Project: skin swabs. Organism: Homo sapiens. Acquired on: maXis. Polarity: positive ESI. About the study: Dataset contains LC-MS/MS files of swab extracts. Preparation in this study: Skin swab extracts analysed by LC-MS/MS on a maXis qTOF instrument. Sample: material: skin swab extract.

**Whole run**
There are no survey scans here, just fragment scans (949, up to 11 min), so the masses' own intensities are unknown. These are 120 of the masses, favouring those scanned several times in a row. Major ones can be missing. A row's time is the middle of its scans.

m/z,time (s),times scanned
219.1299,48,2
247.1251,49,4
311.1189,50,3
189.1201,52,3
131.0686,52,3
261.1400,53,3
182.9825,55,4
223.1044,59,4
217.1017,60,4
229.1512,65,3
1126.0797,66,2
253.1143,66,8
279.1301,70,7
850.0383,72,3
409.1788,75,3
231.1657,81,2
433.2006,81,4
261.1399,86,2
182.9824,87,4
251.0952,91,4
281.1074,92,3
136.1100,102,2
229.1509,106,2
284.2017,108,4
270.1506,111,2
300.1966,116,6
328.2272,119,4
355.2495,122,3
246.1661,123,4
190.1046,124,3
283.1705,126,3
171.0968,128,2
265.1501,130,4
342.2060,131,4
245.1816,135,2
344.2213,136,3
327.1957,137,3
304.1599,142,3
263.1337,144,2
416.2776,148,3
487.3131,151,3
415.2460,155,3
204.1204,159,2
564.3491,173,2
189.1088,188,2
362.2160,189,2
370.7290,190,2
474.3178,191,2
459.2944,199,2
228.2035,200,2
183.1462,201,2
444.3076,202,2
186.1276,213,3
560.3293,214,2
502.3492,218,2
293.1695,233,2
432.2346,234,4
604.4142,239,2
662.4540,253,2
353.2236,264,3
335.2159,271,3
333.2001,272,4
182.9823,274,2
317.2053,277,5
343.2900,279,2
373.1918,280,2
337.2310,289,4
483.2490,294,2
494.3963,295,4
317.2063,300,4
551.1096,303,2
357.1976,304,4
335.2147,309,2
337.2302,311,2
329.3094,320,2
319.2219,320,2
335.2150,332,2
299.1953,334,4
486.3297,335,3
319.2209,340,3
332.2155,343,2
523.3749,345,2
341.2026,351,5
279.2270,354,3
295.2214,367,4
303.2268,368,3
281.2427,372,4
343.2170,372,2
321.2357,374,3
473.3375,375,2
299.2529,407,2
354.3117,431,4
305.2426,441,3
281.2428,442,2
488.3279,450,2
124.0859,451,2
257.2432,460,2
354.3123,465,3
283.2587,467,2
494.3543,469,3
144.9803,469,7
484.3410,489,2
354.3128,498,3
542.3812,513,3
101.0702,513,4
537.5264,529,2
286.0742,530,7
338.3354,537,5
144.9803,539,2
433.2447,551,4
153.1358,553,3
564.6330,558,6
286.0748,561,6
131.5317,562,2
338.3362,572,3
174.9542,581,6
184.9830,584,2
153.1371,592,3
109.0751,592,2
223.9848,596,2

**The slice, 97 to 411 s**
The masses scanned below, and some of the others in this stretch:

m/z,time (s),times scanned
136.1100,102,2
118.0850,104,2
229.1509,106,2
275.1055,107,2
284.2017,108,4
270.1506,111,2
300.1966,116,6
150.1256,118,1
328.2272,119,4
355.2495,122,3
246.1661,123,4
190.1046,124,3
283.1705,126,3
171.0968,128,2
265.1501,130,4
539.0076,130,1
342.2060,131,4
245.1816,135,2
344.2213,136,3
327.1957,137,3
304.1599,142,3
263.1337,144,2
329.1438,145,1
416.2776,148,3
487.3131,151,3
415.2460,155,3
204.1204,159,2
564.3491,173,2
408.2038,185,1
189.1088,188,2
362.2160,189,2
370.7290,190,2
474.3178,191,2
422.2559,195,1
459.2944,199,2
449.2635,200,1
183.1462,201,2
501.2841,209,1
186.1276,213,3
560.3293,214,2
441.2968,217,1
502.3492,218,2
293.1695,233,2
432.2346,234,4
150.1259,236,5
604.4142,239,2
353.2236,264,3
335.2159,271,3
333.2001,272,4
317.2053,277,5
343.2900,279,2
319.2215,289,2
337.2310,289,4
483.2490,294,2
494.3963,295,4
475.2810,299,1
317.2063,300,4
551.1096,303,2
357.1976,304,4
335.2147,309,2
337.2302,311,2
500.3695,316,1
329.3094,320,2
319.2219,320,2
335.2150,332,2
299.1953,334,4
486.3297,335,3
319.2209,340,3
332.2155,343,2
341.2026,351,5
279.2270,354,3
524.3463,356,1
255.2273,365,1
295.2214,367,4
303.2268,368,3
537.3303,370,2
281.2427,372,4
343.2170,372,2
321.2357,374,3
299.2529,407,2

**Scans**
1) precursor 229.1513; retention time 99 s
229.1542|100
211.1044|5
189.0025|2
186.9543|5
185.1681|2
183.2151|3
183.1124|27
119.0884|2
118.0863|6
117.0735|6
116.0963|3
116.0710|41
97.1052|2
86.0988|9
Small ions: 118.0863 C5H12NO2+. No confident formula. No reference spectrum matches.

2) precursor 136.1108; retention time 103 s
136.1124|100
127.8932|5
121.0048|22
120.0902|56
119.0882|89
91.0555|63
The ion is C9H14N+.

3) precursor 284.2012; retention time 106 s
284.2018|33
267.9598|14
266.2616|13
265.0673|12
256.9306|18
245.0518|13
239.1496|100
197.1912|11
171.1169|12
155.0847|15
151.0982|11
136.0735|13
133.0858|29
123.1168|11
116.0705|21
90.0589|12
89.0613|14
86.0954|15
Small ions: 89.0613 C4H9O2+, 86.0954 C5H12N+. No confident formula. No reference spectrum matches.

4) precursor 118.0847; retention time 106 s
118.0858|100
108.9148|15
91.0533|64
Tentative composition C5H12NO2+. This scan alone may not settle the call.

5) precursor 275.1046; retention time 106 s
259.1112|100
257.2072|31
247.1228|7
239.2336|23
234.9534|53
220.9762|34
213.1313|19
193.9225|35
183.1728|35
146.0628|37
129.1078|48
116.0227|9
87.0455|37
Precursor loses C5H7NO3 to 146.0628. Small ions: 87.0455 C4H7O2+. No confident formula. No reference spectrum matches.

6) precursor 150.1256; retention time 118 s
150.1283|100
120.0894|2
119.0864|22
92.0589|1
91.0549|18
The ion is C10H16N+. Class: Benzene and substituted derivatives.

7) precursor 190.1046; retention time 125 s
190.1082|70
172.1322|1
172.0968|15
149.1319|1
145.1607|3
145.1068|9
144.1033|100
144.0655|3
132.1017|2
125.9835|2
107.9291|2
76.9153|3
Fragment formulas: 172.0968 C8H14NO3+, 144.1033 C7H14NO2+. The ion is C8H16NO4+. Class: Carboxylic acids and derivatives.

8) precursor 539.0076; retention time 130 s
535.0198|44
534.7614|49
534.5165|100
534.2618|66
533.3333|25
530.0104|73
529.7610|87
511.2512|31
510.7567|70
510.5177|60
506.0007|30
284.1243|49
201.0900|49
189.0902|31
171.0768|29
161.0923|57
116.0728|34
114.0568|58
No confident formula. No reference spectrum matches.

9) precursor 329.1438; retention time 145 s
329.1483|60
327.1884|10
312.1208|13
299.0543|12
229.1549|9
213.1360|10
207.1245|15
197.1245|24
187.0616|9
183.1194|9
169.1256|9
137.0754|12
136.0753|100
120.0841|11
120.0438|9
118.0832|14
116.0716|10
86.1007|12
Small ions: 116.0716 C5H10NO2+. Tentative formulas, best first: C17H21N4OS+ 0.27. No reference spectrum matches.

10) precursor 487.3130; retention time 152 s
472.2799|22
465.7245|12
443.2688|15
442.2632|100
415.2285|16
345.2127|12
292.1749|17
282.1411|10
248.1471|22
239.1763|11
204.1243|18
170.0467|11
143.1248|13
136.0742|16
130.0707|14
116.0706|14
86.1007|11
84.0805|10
Small ions: 116.0706 C5H10NO2+, 84.0805 C5H10N+. No confident formula. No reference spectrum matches.

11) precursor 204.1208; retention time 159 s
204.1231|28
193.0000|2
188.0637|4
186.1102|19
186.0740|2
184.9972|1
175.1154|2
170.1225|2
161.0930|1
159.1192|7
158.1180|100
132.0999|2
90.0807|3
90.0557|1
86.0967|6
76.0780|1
Assigned product ions: 186.1102 C9H16NO3+, 158.1180 C8H16NO2+, 86.0967 C5H12N+. The ion is C9H18NO4+.

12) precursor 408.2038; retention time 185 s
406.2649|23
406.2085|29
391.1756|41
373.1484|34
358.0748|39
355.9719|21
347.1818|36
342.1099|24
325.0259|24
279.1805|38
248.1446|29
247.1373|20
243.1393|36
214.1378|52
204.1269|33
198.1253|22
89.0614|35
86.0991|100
Precursor loses NH3 to 391.1756. Small ions: 89.0614 C4H9O2+. No confident formula. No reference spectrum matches.

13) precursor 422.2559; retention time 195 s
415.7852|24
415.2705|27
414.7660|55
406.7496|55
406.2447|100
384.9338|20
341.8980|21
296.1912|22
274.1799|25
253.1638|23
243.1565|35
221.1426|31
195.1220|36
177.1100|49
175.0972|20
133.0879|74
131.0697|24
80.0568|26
No confident formula. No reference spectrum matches.

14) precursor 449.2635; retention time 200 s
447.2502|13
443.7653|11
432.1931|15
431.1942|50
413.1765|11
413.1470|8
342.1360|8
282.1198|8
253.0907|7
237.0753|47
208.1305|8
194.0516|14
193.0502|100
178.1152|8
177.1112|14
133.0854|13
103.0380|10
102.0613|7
Small ions: 103.0380 C4H7O3+. No confident formula. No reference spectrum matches.

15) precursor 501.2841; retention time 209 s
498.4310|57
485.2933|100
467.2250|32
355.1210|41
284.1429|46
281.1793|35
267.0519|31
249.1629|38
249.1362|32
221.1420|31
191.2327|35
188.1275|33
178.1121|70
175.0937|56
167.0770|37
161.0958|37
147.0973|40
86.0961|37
Small ions: 86.0961 C5H12N+. No confident formula. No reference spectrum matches.

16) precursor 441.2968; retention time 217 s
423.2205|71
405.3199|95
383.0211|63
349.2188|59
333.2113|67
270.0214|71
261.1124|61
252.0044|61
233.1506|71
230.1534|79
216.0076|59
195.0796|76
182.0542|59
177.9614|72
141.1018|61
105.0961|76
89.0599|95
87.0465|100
Precursor loses HCl to 405.3199. Small ions: 89.0599 C4H9O2+. No confident formula. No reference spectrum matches.

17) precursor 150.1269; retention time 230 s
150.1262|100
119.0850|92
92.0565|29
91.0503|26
The ion is C10H16N+. Class: Benzene and substituted derivatives.

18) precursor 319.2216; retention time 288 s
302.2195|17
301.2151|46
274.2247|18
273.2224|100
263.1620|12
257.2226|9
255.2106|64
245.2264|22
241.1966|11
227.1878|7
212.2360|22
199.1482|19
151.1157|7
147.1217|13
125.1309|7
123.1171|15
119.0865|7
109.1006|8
Small ions: 125.1309 C9H17+. No confident formula. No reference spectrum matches.

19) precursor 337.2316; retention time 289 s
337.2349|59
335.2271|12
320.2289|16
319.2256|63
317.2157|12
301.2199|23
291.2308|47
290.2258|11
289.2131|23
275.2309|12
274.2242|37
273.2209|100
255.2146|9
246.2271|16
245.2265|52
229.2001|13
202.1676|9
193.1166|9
Tentative composition C20H31O4+. The selected precursor is its M+2 isotope peak.

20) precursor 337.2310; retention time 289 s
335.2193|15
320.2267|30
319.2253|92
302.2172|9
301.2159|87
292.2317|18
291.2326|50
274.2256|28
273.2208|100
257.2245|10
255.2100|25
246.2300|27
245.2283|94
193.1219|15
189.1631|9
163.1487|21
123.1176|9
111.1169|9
Small ions: 163.1487 C12H19+, 123.1176 C9H15+, 111.1169 C8H15+. No confident formula. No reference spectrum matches.

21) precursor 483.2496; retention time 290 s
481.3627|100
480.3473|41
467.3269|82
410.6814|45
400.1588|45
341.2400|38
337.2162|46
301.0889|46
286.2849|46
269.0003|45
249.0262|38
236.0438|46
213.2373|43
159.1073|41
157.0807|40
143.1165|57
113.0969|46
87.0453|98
Small ions: 87.0453 C4H7O2+. No confident formula. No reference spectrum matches.

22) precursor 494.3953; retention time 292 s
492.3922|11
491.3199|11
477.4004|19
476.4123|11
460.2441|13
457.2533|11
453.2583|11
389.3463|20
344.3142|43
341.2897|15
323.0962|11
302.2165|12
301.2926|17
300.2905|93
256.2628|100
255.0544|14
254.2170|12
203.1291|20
Tentative formulas, best first: C28H52N3O4+ 0.13. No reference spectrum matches.

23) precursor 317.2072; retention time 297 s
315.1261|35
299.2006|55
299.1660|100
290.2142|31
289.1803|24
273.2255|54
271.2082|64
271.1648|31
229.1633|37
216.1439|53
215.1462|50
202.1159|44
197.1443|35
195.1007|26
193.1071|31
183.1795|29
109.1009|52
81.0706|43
Precursor loses C2H6O to 271.1648. The ion is C20H29O3+. This scan alone may not settle the call. Much of the strong signal is not assigned to this ion.

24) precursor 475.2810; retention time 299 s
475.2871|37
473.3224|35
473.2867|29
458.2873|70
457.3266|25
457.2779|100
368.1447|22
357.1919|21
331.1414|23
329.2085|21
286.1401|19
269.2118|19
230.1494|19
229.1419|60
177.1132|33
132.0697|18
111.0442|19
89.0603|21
Small ions: 89.0603 C4H9O2+. No confident formula. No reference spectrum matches.

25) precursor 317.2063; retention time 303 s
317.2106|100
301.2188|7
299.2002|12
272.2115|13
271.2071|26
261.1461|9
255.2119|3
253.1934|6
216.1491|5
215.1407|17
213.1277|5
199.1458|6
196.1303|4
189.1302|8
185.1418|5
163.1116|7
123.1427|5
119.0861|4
Precursor loses C4H8 to 261.1461. Tentative composition C15H29N2O5+. The call may need more than this one scan.

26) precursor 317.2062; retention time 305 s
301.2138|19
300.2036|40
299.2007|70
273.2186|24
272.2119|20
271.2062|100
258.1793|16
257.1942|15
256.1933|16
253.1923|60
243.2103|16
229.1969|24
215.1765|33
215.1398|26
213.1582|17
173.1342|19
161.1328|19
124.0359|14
Precursor loses CO2 to 273.2186, CH2O2 + H2O to 253.1923. No confident formula. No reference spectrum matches.

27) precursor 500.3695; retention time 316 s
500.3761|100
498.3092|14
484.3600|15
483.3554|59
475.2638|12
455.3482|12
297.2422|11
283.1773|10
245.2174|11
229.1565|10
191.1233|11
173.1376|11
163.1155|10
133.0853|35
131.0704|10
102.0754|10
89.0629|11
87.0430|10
Precursor loses CH3NO to 455.3482. Small ions: 87.0430 C4H7O2+. No confident formula. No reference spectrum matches.

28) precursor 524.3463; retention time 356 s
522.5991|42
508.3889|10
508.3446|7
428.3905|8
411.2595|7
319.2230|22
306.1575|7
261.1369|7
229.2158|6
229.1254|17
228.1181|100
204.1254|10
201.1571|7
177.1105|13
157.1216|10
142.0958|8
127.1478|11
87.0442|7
Small ions: 127.1478 C9H19+, 87.0442 C4H7O2+. No confident formula. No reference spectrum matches.

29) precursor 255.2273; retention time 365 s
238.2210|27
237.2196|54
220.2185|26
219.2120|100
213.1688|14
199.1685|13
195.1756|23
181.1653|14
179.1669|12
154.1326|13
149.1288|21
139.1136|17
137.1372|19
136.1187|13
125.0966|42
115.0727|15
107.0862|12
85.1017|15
No confident formula. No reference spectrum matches.

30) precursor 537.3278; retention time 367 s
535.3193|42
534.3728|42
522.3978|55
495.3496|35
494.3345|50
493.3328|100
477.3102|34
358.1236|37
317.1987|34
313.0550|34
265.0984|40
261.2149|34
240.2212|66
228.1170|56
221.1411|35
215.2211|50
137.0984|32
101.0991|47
Precursor loses C2H4O2 to 477.3102. No confident formula. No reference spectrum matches.

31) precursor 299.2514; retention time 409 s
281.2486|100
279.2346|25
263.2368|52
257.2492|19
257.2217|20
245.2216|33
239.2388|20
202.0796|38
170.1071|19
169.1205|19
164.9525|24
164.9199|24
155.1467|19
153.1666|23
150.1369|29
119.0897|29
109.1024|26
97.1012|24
Precursor loses 3 H2O to 245.2216. Small ions: 109.1024 C8H13+, 97.1012 C7H13+. No confident formula. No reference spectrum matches.

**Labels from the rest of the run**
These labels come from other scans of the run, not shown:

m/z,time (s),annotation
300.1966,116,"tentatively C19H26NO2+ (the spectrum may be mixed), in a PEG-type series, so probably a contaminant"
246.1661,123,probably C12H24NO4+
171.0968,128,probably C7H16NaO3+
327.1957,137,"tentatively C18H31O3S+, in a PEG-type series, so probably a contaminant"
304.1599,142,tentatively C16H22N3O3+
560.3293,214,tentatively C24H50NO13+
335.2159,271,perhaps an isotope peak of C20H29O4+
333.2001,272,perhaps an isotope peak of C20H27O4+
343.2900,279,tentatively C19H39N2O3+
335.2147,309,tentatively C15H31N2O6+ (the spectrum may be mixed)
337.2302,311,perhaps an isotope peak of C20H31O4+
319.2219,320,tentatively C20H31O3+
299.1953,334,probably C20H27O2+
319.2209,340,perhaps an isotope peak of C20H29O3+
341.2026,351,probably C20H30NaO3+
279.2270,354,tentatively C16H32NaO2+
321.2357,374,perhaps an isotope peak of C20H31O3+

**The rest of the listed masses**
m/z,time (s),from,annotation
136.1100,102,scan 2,probably C9H14N+
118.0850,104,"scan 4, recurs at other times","tentatively C5H12NO2+ (perhaps background, or a peak's tail)"
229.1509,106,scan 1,not assigned
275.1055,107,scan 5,not assigned
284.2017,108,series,"probably an ethoxylated polymer, in a series 44.026 Da apart in neutral mass"
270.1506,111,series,"probably an ethoxylated polymer, in a series 44.026 Da apart in neutral mass"
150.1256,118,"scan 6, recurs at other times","C10H16N+ (perhaps background, or a peak's tail)"
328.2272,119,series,"probably an ethoxylated polymer, in a series 44.026 Da apart in neutral mass"
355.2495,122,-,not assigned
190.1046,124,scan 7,C8H16NO4+
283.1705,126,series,"probably an ethoxylated polymer, in a series 44.026 Da apart in neutral mass"
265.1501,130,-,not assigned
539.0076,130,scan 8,not assigned
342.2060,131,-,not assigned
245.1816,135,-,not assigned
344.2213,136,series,"probably an ethoxylated polymer, in a series 44.026 Da apart in neutral mass"
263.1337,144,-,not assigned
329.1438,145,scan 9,not assigned
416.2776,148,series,"probably an ethoxylated polymer, in a series 44.026 Da apart in neutral mass"
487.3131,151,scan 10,not assigned
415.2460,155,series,"probably an ethoxylated polymer, in a series 44.026 Da apart in neutral mass"
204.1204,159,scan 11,C9H18NO4+
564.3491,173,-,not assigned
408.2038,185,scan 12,not assigned
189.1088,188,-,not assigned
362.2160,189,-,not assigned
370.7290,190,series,"probably an ethoxylated polymer, in a series 44.026 Da apart in neutral mass"
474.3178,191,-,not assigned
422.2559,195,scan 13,not assigned
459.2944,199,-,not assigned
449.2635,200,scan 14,not assigned
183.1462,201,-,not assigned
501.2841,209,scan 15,not assigned
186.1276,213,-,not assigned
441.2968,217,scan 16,not assigned
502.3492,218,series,"probably an ethoxylated polymer, in a series 44.026 Da apart in neutral mass"
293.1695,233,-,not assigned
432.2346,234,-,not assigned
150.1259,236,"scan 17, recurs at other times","C10H16N+ (perhaps background, or a peak's tail)"
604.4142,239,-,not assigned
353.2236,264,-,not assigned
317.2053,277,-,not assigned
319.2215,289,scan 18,not assigned
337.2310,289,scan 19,perhaps an isotope peak of C20H31O4+
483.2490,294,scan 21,not assigned
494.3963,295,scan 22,not assigned
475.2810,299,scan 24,not assigned
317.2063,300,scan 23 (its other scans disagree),probably C20H29O3+ (the spectrum may be mixed)
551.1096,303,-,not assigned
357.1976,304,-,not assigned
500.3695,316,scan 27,not assigned
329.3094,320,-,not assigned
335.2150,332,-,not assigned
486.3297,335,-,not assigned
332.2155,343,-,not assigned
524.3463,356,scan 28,not assigned
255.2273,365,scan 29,not assigned
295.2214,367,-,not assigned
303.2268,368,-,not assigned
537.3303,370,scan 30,not assigned
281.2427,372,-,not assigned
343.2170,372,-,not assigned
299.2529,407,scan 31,not assigned